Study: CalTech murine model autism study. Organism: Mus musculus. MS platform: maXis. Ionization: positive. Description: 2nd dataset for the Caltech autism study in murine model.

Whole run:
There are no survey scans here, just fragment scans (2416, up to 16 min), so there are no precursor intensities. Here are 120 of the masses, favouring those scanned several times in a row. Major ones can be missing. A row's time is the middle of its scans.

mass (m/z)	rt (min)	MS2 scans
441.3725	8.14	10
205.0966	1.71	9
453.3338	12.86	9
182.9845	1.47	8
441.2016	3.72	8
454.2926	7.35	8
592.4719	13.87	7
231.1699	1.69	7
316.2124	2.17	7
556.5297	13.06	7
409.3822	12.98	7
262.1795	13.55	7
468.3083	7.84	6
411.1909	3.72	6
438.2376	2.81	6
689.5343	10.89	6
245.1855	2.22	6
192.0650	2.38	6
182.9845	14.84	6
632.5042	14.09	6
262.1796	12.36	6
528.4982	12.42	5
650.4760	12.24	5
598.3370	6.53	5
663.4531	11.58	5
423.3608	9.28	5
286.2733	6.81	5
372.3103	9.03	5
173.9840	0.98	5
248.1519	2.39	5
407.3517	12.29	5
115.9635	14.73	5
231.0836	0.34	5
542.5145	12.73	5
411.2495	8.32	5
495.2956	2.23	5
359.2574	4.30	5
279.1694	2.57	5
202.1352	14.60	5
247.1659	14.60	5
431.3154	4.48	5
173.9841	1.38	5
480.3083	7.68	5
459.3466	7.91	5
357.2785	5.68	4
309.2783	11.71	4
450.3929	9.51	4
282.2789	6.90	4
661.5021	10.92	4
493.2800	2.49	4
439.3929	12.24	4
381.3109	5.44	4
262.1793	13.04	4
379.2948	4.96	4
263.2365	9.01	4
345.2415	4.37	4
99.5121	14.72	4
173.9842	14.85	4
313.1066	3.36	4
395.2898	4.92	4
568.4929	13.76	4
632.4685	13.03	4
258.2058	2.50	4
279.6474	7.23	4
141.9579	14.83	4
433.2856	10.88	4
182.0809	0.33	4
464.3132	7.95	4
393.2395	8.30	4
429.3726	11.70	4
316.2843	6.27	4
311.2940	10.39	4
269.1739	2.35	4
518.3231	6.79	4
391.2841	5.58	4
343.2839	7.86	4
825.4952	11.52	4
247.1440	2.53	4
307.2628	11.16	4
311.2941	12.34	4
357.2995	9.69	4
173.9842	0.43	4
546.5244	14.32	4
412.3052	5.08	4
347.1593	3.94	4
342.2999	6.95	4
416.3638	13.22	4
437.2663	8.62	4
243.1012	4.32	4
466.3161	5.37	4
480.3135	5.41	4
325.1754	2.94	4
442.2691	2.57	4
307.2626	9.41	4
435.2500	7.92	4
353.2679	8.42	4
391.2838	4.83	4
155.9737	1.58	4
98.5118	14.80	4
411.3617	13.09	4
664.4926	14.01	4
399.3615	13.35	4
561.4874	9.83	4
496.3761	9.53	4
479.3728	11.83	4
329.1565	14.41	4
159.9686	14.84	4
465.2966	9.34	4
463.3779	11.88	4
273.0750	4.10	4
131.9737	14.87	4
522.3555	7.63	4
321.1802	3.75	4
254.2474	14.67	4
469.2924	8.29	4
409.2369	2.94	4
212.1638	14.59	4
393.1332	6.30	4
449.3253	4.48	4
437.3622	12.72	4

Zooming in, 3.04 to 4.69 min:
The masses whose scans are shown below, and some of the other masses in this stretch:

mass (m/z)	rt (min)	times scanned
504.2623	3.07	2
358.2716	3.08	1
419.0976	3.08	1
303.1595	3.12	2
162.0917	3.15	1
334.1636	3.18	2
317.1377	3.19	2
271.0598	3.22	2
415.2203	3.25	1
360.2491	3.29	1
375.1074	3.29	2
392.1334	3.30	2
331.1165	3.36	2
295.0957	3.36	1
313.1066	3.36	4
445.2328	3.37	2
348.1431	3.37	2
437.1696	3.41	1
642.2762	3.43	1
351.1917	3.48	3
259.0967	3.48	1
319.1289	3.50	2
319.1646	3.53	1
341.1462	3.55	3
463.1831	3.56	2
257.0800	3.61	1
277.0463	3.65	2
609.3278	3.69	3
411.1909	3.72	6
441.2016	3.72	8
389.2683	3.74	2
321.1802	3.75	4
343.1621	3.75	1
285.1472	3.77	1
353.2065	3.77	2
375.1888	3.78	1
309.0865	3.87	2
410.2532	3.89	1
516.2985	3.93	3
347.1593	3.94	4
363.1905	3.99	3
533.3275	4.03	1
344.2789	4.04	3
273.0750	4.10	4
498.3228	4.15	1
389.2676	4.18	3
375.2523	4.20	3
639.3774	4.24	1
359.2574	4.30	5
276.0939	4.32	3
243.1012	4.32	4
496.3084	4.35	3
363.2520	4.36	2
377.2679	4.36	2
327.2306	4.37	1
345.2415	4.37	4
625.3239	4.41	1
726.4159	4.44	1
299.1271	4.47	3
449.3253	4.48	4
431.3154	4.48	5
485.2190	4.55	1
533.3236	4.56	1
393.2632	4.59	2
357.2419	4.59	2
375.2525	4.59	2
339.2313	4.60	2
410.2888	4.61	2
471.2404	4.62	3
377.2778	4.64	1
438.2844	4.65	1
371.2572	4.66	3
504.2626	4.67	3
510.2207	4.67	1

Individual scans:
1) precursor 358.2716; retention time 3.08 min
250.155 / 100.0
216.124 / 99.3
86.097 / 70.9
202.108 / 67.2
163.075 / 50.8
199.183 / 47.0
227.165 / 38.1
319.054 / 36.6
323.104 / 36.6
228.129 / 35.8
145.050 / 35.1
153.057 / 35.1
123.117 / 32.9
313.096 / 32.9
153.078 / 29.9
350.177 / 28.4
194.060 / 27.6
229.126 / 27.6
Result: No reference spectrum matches. No formula scored well. Fragments with one fitting formula: 86.097 C5H12N+. Commonly read as 86.097 (leucine or isoleucine immonium), though other structures fit.

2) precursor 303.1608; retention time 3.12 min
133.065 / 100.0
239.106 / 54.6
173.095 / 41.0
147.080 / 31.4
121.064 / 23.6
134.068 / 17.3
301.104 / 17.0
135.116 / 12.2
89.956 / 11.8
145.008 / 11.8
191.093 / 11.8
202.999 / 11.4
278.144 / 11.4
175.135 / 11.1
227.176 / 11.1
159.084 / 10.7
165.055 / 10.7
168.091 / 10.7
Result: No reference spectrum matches. No formula scored well. Fragments with one fitting formula: 135.116 C10H15+.

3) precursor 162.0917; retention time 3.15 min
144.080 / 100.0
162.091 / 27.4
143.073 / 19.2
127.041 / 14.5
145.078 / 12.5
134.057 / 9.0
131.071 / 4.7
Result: Ion C10H12NO+, likely [M+H]+ of C10H11NO; structure open. Confidence 0.95. Class: Indoles and derivatives.
Candidates for C10H11NO [M+H]+, with the chance of each: Indole-3-ethanol, OCCc1c[nH]c2ccccc12: 0.31; 2-(2H-isoindol-5-yl)ethanol, OCCc1ccc2c[nH]cc2c1: 0.03; none of these: 0.66

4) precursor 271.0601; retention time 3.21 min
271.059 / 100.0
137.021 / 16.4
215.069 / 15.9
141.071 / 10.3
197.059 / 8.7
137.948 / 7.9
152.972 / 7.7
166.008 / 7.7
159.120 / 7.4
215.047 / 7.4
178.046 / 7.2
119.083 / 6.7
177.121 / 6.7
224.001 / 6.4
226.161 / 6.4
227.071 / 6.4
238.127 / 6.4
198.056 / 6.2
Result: Fragments: 215.069 C13H11O3+, 197.059 C13H9O2+. Best ion formula, uncertain: C15H11O5+.

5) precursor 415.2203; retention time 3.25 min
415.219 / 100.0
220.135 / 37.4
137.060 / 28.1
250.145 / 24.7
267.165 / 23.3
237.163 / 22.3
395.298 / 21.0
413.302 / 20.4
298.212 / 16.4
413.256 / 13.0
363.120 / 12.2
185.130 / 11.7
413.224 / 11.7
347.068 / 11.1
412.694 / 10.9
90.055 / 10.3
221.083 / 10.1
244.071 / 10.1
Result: Best ion formula, uncertain: C23H31N2O5+. This scan alone may not settle the call.

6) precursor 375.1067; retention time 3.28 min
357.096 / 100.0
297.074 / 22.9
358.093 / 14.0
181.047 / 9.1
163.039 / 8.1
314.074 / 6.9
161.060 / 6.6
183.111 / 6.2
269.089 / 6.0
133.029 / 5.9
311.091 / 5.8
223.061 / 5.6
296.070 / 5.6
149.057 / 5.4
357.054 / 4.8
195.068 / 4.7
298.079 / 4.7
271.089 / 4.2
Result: Assigned ions: 357.096 C19H17O7+, 311.091 C18H15O5+, 297.074 C17H13O5+, 163.039 C9H7O3+, 161.060 C10H9O2+, 133.029 C8H5O2+. Ion C19H19O8+, likely [M+H]+ of C19H18O8; structure open. Confidence 0.77.

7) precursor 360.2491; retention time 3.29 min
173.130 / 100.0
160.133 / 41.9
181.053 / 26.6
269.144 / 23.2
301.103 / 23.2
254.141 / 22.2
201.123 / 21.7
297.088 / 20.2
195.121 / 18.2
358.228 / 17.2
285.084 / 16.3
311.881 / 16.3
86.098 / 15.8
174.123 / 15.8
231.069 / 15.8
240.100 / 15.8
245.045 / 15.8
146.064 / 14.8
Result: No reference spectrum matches. No formula scored well. Fragments with one fitting formula: 174.123 C7H16N3O2+, 160.133 C8H18NO2+.

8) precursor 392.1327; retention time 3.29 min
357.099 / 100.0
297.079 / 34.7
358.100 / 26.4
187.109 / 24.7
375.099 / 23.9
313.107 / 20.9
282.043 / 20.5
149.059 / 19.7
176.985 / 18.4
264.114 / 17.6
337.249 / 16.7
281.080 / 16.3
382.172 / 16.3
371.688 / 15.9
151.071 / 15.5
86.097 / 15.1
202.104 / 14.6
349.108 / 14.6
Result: Elutes with scan 6, and together they fit one molecule, C19H18O8, as [M+H]+ there and [M+NH4]+ here. The ion is then C19H22NO8+.

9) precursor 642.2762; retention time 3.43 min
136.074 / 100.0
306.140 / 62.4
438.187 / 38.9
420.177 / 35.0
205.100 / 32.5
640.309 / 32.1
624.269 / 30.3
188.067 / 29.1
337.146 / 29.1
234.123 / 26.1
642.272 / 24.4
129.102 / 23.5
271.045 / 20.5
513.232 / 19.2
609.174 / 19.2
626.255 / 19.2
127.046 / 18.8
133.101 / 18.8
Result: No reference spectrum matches. Candidate ion formulas, none certain: C31H40N5O10+, score 0.14. Mass differences fit C5H7NO3 to 513.232. Fragments with one fitting formula: 133.101 C10H13+, 129.102 C6H13N2O+.

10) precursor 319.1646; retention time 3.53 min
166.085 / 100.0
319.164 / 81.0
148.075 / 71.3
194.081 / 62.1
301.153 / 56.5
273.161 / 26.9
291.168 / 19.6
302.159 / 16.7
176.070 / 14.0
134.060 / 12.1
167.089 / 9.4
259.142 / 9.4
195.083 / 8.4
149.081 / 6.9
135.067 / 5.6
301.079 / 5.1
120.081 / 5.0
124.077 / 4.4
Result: Fragment formulas: 301.153 C17H21N2O3+, 194.081 C10H12NO3+, 166.085 C9H12NO2+, 148.075 C9H10NO+. Ion C17H23N2O4+, likely [M+H]+ of C17H22N2O4; structure open. Confidence 0.94.

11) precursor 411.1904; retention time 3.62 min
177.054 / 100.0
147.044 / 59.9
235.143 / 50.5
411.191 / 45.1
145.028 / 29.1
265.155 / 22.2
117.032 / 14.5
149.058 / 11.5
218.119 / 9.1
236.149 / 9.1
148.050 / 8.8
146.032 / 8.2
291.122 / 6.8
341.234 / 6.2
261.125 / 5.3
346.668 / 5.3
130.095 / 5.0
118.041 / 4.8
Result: Fragment formulas: 177.054 C10H9O3+, 147.044 C9H7O2+. [M+H]+ of C23H26N2O5; best candidate, uncertain: COc1cc(C=CC(=O)NCCCCNC(=O)C=Cc2ccc(O)cc2)ccc1O. Confidence 0.70. Class: Cinnamic acids and derivatives.
Candidates for C23H26N2O5 [M+H]+, with the chance of each: COc1cc(C=CC(=O)NCCCCNC(=O)C=Cc2ccc(O)cc2)ccc1O: 0.70; Coumaroyl feruloylputrescine, COc1cc(C=CC(=O)N(CCCCN)C(=O)C=Cc2ccc(O)cc2)ccc1O: 0.04; none of these: 0.26

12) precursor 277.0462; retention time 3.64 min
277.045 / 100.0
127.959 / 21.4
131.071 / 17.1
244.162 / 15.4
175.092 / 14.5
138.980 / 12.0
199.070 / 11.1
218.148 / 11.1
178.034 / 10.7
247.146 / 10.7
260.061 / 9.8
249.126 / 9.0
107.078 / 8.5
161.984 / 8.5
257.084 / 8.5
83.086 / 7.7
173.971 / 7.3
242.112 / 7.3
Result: Best ion formula, uncertain: C15H10NaO4+. This ion alone may not settle the call. Some main peaks are unassigned, so the spectrum may be mixed.

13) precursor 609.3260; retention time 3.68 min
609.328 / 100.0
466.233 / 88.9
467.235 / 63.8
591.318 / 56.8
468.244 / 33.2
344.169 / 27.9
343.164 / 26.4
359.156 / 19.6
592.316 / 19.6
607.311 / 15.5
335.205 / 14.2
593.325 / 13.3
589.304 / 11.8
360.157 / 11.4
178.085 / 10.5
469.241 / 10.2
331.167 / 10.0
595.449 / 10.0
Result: Fragments: 591.318 C33H43N4O6+, 466.233 C26H32N3O5+. Ion C33H45N4O7+, likely [M+H]+ of C33H44N4O7; structure open. Confidence 0.95. Class: Tetrapyrroles and derivatives.

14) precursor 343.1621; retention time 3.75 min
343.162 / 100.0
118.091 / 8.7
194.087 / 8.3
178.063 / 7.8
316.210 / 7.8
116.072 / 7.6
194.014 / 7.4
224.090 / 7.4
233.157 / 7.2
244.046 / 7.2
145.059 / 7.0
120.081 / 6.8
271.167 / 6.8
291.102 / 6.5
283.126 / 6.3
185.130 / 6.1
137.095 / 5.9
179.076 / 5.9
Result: Composition C17H24N2NaO4+; not identified further. This ion alone may not settle the call.

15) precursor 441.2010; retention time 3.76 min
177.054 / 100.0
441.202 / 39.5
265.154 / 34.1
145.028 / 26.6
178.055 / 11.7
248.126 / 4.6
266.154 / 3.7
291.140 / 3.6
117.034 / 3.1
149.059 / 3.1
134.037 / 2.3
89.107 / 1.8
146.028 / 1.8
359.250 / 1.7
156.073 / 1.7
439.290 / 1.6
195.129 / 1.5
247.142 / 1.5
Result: Fragment formulas: 265.154 C14H21N2O3+, 177.054 C10H9O3+, 145.028 C9H5O2+. [M+H]+ of C24H28N2O6. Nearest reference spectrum Diferuloyl putrescine, COc1cc(C=CC(=O)NCCCCNC(=O)C=Cc2ccc(O)c(OC)c2)ccc1O; the fit is partial, so an isomer is as likely. Belongs to Phenols.

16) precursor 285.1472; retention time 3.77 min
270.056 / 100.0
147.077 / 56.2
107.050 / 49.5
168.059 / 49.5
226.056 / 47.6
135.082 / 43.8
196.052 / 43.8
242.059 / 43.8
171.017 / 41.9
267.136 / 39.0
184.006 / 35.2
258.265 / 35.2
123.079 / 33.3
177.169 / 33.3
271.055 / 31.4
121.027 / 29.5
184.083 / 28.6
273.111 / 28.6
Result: Composition C18H21O3+; not identified further. This scan alone may not settle the call.

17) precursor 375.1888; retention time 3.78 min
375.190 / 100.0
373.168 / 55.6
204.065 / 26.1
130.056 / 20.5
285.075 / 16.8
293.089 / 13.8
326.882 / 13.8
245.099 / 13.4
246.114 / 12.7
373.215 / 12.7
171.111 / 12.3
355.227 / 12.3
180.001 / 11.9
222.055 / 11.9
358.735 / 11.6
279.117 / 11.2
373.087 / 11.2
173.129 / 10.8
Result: Best ion formula, uncertain: C18H28N2NaO5+. This ion alone may not settle the call. Some main peaks are unassigned, so the spectrum may be mixed.

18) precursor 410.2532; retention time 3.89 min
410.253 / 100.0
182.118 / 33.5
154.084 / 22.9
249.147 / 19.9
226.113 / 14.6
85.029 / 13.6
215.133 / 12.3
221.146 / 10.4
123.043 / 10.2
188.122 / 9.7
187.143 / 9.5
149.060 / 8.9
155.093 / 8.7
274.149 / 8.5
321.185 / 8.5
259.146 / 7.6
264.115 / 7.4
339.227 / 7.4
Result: Peaks explained: 321.185 C22H25O2+, 182.118 C10H16NO2+, 149.060 C9H9O2+, 123.043 C7H7O2+. Best ion formula, uncertain: C22H36NO6+.

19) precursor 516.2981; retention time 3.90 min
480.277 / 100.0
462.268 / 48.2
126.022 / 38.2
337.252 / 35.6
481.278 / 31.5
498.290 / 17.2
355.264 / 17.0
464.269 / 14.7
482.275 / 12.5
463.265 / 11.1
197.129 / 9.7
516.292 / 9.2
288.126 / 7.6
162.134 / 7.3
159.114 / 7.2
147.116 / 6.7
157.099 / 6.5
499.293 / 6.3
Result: Peaks explained: 480.277 C26H42NO5S+, 462.268 C26H40NO4S+, 355.264 C21H39O2S+, 337.252 C24H33O+, 288.126 C13H22NO4S+, 126.022 C2H8NO3S+. taurohyocholic acid, CC(CCC(=O)NCCS(=O)(=O)O)C1CCC2C3C(O)C(O)C4CC(O)CCC4(C)C3CCC12C or a close isomer (C26H45NO7S, [M+H]+). Confidence 0.92. Class: Steroids and steroid derivatives.
Candidates for C26H45NO7S [M+H]+, with the chance of each: taurohyocholic acid, CC(CCC(=O)NCCS(=O)(=O)O)C1CCC2C3C(O)C(O)C4CC(O)CCC4(C)C3CCC12C: 0.29; CC(CCC(=O)NCCS(=O)(=O)O)C1CCC2C3CC(O)C4CC(O)CCC4(C)C3CC(O)C12C: 0.07; CC(CCC(=O)NCCS(=O)(=O)O)C1CCC2C3(O)CCC4CC(O)CCC4(C)C3CC(O)C12C: 0.05; none of these: 0.59

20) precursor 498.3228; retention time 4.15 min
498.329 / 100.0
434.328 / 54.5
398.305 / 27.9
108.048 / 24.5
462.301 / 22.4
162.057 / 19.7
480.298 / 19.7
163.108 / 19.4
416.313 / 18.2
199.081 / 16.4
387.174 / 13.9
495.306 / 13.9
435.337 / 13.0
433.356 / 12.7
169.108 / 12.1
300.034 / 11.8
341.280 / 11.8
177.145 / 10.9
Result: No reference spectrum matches. No formula scored well. Mass differences fit 2 H2O to 462.301. Fragments with one fitting formula: 169.108 C7H13N4O+.

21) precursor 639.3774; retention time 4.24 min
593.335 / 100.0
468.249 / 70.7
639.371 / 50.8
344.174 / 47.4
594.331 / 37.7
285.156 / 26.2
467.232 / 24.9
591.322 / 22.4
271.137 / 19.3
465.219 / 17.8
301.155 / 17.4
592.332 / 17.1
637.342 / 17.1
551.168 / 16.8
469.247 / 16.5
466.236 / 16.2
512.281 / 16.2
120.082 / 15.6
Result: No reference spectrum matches. No formula scored well. Mass differences fit C2H6O to 593.335.

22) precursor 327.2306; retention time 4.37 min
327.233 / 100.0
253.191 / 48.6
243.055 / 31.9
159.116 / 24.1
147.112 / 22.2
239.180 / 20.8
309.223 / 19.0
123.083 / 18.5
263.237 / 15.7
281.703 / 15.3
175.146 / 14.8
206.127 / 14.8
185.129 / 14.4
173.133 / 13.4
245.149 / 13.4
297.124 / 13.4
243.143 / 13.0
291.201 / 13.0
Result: Best ion formula, uncertain: C22H31O2+. Some main peaks are unassigned, so the spectrum may be mixed.

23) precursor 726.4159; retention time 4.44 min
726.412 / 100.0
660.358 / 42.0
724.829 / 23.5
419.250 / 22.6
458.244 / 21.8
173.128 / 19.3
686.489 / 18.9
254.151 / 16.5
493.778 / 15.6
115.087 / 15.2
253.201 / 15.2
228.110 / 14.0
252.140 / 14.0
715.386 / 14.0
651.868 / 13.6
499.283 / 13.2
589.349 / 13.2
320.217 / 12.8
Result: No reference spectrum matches. No formula scored well. Fragments with one fitting formula: 173.128 C8H17N2O2+, 115.087 C5H11N2O+.

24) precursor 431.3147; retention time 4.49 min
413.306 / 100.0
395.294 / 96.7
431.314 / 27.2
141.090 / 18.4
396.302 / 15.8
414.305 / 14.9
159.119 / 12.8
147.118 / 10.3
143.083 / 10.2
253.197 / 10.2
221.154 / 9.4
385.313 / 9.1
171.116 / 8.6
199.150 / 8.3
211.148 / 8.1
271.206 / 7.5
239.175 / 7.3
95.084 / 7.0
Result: Fragment formulas: 413.306 C27H41O3+, 395.294 C27H39O2+, 221.154 C14H21O2+, 211.148 C16H19+, 171.116 C13H15+, 141.090 C8H13O2+. Composition C27H43O4+; not identified further. Confidence 1.00. Class: Steroids and steroid derivatives.

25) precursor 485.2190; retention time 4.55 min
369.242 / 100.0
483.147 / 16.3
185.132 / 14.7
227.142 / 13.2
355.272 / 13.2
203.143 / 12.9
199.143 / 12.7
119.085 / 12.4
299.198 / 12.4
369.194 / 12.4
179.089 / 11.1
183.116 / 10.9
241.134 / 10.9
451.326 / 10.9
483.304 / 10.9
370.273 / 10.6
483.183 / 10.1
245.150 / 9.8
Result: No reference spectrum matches. No formula scored well. Fragments with one fitting formula: 119.085 C9H11+.

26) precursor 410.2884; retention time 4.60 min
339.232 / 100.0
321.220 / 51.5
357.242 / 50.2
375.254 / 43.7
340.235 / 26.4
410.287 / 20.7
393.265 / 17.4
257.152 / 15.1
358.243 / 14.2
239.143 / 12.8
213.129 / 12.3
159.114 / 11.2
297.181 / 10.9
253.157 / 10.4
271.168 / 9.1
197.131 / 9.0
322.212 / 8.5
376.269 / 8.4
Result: Assigned product ions: 339.232 C23H31O2+, 321.220 C23H29O+. Ion C23H40NO5+, likely [M+NH4]+ of C23H36O5; structure open. Confidence 0.91.
Candidates for C23H36O5 [M+NH4]+, with the chance of each: CC(CC(=O)O)C1CCC2C3C(=O)CC4CC(O)CCC4(C)C3CC(O)C12C: 0.48; CC12CCC(O)CC1CC(=O)C1C2CC(O)C2(C)C(CCCC(=O)O)CCC12: 0.05; CC(CCC(=O)O)C1CCC2C3C(O)CC4CC(O)CCC4(C)C3CC3OC312: 0.04; none of these: 0.43

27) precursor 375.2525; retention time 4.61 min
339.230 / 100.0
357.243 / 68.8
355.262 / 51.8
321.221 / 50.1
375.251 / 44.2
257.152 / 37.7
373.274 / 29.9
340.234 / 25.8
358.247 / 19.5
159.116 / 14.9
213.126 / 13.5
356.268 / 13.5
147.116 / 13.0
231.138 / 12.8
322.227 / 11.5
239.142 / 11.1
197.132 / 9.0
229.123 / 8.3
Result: Appears at about the same time as scan 26, and the two masses fit one molecule, C23H36O5, as [M+NH4]+ there and [M+H-H2O]+ here. So this ion is probably C23H35O4+.
Candidates for C23H34O4 [M+H]+, with the chance of each: Digitoxigenin, CC12CCC(O)CC1CCC1C2CCC2(C)C(C3=CC(=O)OC3)CCC12O: 0.05; CC12CCC(O)CC1CCC1C2CC(O)C2(C)C(C3=CC(=O)OC3)CCC12: 0.04; CC12CCC(O)CC1CCC1(O)C2CCC2(C)C(C3=CC(=O)OC3)CCC21: 0.04; CC(CC(=O)O)C1CCC2C3C(=O)CC4CC(=O)CCC4(C)C3CCC12C: 0.04; Calcitroate, C=C1C(=CC=C2CCCC3(C)C2CCC3C(C)CC(=O)O)CC(O)CC1O: 0.04; none of these: 0.79

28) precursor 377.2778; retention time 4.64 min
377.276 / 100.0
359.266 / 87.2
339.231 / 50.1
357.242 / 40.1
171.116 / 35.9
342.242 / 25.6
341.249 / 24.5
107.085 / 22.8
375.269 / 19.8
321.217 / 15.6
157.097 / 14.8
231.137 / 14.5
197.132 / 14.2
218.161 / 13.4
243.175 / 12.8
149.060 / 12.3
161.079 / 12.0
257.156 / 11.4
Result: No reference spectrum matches. No formula scored well. Mass differences fit H2O to 359.266, H2O + NH3 to 342.242. Fragments with one fitting formula: 171.116 C13H15+, 157.097 C7H13N2O2+, 107.085 C8H11+.

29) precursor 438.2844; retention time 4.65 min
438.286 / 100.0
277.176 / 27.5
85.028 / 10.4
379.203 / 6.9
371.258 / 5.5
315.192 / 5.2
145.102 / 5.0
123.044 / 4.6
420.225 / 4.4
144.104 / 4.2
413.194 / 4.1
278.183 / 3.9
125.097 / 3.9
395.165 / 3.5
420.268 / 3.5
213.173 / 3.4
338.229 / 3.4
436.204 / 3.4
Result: Assigned product ions: 145.102 C11H13+, 123.044 C7H7O2+, 85.028 C4H5O2+. Best ion formula, uncertain: C24H40NO6+.

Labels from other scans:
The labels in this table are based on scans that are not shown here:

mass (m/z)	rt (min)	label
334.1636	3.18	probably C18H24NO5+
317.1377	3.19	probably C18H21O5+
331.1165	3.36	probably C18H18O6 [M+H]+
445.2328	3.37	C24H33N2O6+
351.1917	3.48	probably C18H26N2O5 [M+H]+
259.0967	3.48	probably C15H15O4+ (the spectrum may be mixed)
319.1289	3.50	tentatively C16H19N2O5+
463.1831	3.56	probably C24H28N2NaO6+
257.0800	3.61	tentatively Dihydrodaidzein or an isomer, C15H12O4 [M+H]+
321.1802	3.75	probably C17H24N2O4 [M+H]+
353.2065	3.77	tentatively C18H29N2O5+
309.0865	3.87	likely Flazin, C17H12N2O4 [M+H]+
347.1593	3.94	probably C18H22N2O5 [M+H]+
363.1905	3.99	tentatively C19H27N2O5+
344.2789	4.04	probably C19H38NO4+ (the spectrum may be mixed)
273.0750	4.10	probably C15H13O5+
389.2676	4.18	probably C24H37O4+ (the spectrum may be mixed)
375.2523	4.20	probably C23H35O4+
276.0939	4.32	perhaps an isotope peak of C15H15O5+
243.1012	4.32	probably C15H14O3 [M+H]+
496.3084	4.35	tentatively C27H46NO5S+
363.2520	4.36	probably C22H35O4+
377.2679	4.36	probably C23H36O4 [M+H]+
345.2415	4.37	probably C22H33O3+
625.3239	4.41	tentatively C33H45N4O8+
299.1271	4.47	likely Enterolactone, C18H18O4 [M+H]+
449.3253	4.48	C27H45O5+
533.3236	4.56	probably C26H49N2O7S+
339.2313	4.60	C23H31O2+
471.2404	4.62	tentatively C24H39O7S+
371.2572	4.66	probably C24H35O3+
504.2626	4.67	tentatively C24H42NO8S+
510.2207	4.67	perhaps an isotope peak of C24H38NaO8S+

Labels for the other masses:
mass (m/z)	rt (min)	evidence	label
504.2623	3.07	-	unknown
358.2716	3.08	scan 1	unknown
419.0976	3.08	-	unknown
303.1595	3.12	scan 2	unknown
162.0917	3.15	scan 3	probably C10H11NO [M+H]+
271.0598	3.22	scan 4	tentatively C15H11O5+
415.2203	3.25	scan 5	tentatively C23H31N2O5+
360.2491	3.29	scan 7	unknown
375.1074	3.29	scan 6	probably C19H18O8 [M+H]+
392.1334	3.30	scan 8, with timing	probably [M+NH4]+ of the molecule that gives 375.1074 (C19H18O8)
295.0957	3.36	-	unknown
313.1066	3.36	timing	probably [M+H-H2O]+ of the molecule that gives 331.1165 (C18H18O6)
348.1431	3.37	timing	probably [M+NH4]+ of the molecule that gives 331.1165 (C18H18O6)
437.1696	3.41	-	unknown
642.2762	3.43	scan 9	unknown
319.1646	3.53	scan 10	probably C17H22N2O4 [M+H]+
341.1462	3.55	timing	probably [M+Na]+ of the molecule that gives 319.1646 (C17H22N2O4)
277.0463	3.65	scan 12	tentatively C15H10NaO4+ (the spectrum may be mixed)
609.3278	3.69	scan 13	probably C33H44N4O7 [M+H]+
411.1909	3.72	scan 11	tentatively COc1cc(C=CC(=O)NCCCCNC(=O)C=Cc2ccc(O)cc2)ccc1O, C23H26N2O5 [M+H]+
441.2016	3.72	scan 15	tentatively Diferuloyl putrescine or an isomer, C24H28N2O6 [M+H]+
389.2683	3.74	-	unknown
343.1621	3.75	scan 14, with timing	probably [M+Na]+ of the molecule that gives 321.1802 (C17H24N2O4)
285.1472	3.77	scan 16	probably C18H21O3+
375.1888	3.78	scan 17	tentatively C18H28N2NaO5+ (the spectrum may be mixed)
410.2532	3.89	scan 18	tentatively C22H36NO6+
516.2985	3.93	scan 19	taurohyocholic acid or an isomer, C26H45NO7S [M+H]+
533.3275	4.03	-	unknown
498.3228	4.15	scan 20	unknown
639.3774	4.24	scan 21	unknown
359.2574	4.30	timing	probably [M+H-H2O]+ of the molecule that gives 377.2679 (C23H36O4)
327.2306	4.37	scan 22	tentatively C22H31O2+ (the spectrum may be mixed)
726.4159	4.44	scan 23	unknown
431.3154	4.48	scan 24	C27H43O4+
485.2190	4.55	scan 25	unknown
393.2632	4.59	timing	probably [M+H]+ of the molecule that gives 410.2888 (C23H36O5)
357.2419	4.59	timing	probably [M+H-2H2O]+ of the molecule that gives 410.2888 (C23H36O5)
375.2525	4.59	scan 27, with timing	probably [M+H-H2O]+ of the molecule that gives 410.2888 (C23H36O5)
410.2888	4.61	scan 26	probably C23H36O5 [M+NH4]+
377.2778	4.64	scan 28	unknown
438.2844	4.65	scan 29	tentatively C24H40NO6+

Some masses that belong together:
- At 3.29 min, 2 masses probably come from one molecule, C19H18O8: 375.1074 [M+H]+ and 392.1334 [M+NH4]+.
- At 3.36 min, 3 masses probably come from one molecule, C18H18O6: 331.1165 [M+H]+, 348.1431 [M+NH4]+ and 313.1066 [M+H-H2O]+.
- At 3.53 min, 2 masses probably come from one molecule, C17H22N2O4: 319.1646 [M+H]+ and 341.1462 [M+Na]+.
- At 3.75 min, 2 masses probably come from one molecule, C17H24N2O4: 321.1802 [M+H]+ and 343.1621 [M+Na]+.
- At 4.36 min, 2 masses probably come from one molecule, C23H36O4: 377.2679 [M+H]+ and 359.2574 [M+H-H2O]+.
- At 4.61 min, 4 masses probably come from one molecule, C23H36O5: 410.2888 [M+NH4]+, 393.2632 [M+H]+, 375.2525 [M+H-H2O]+ and 357.2419 [M+H-2H2O]+.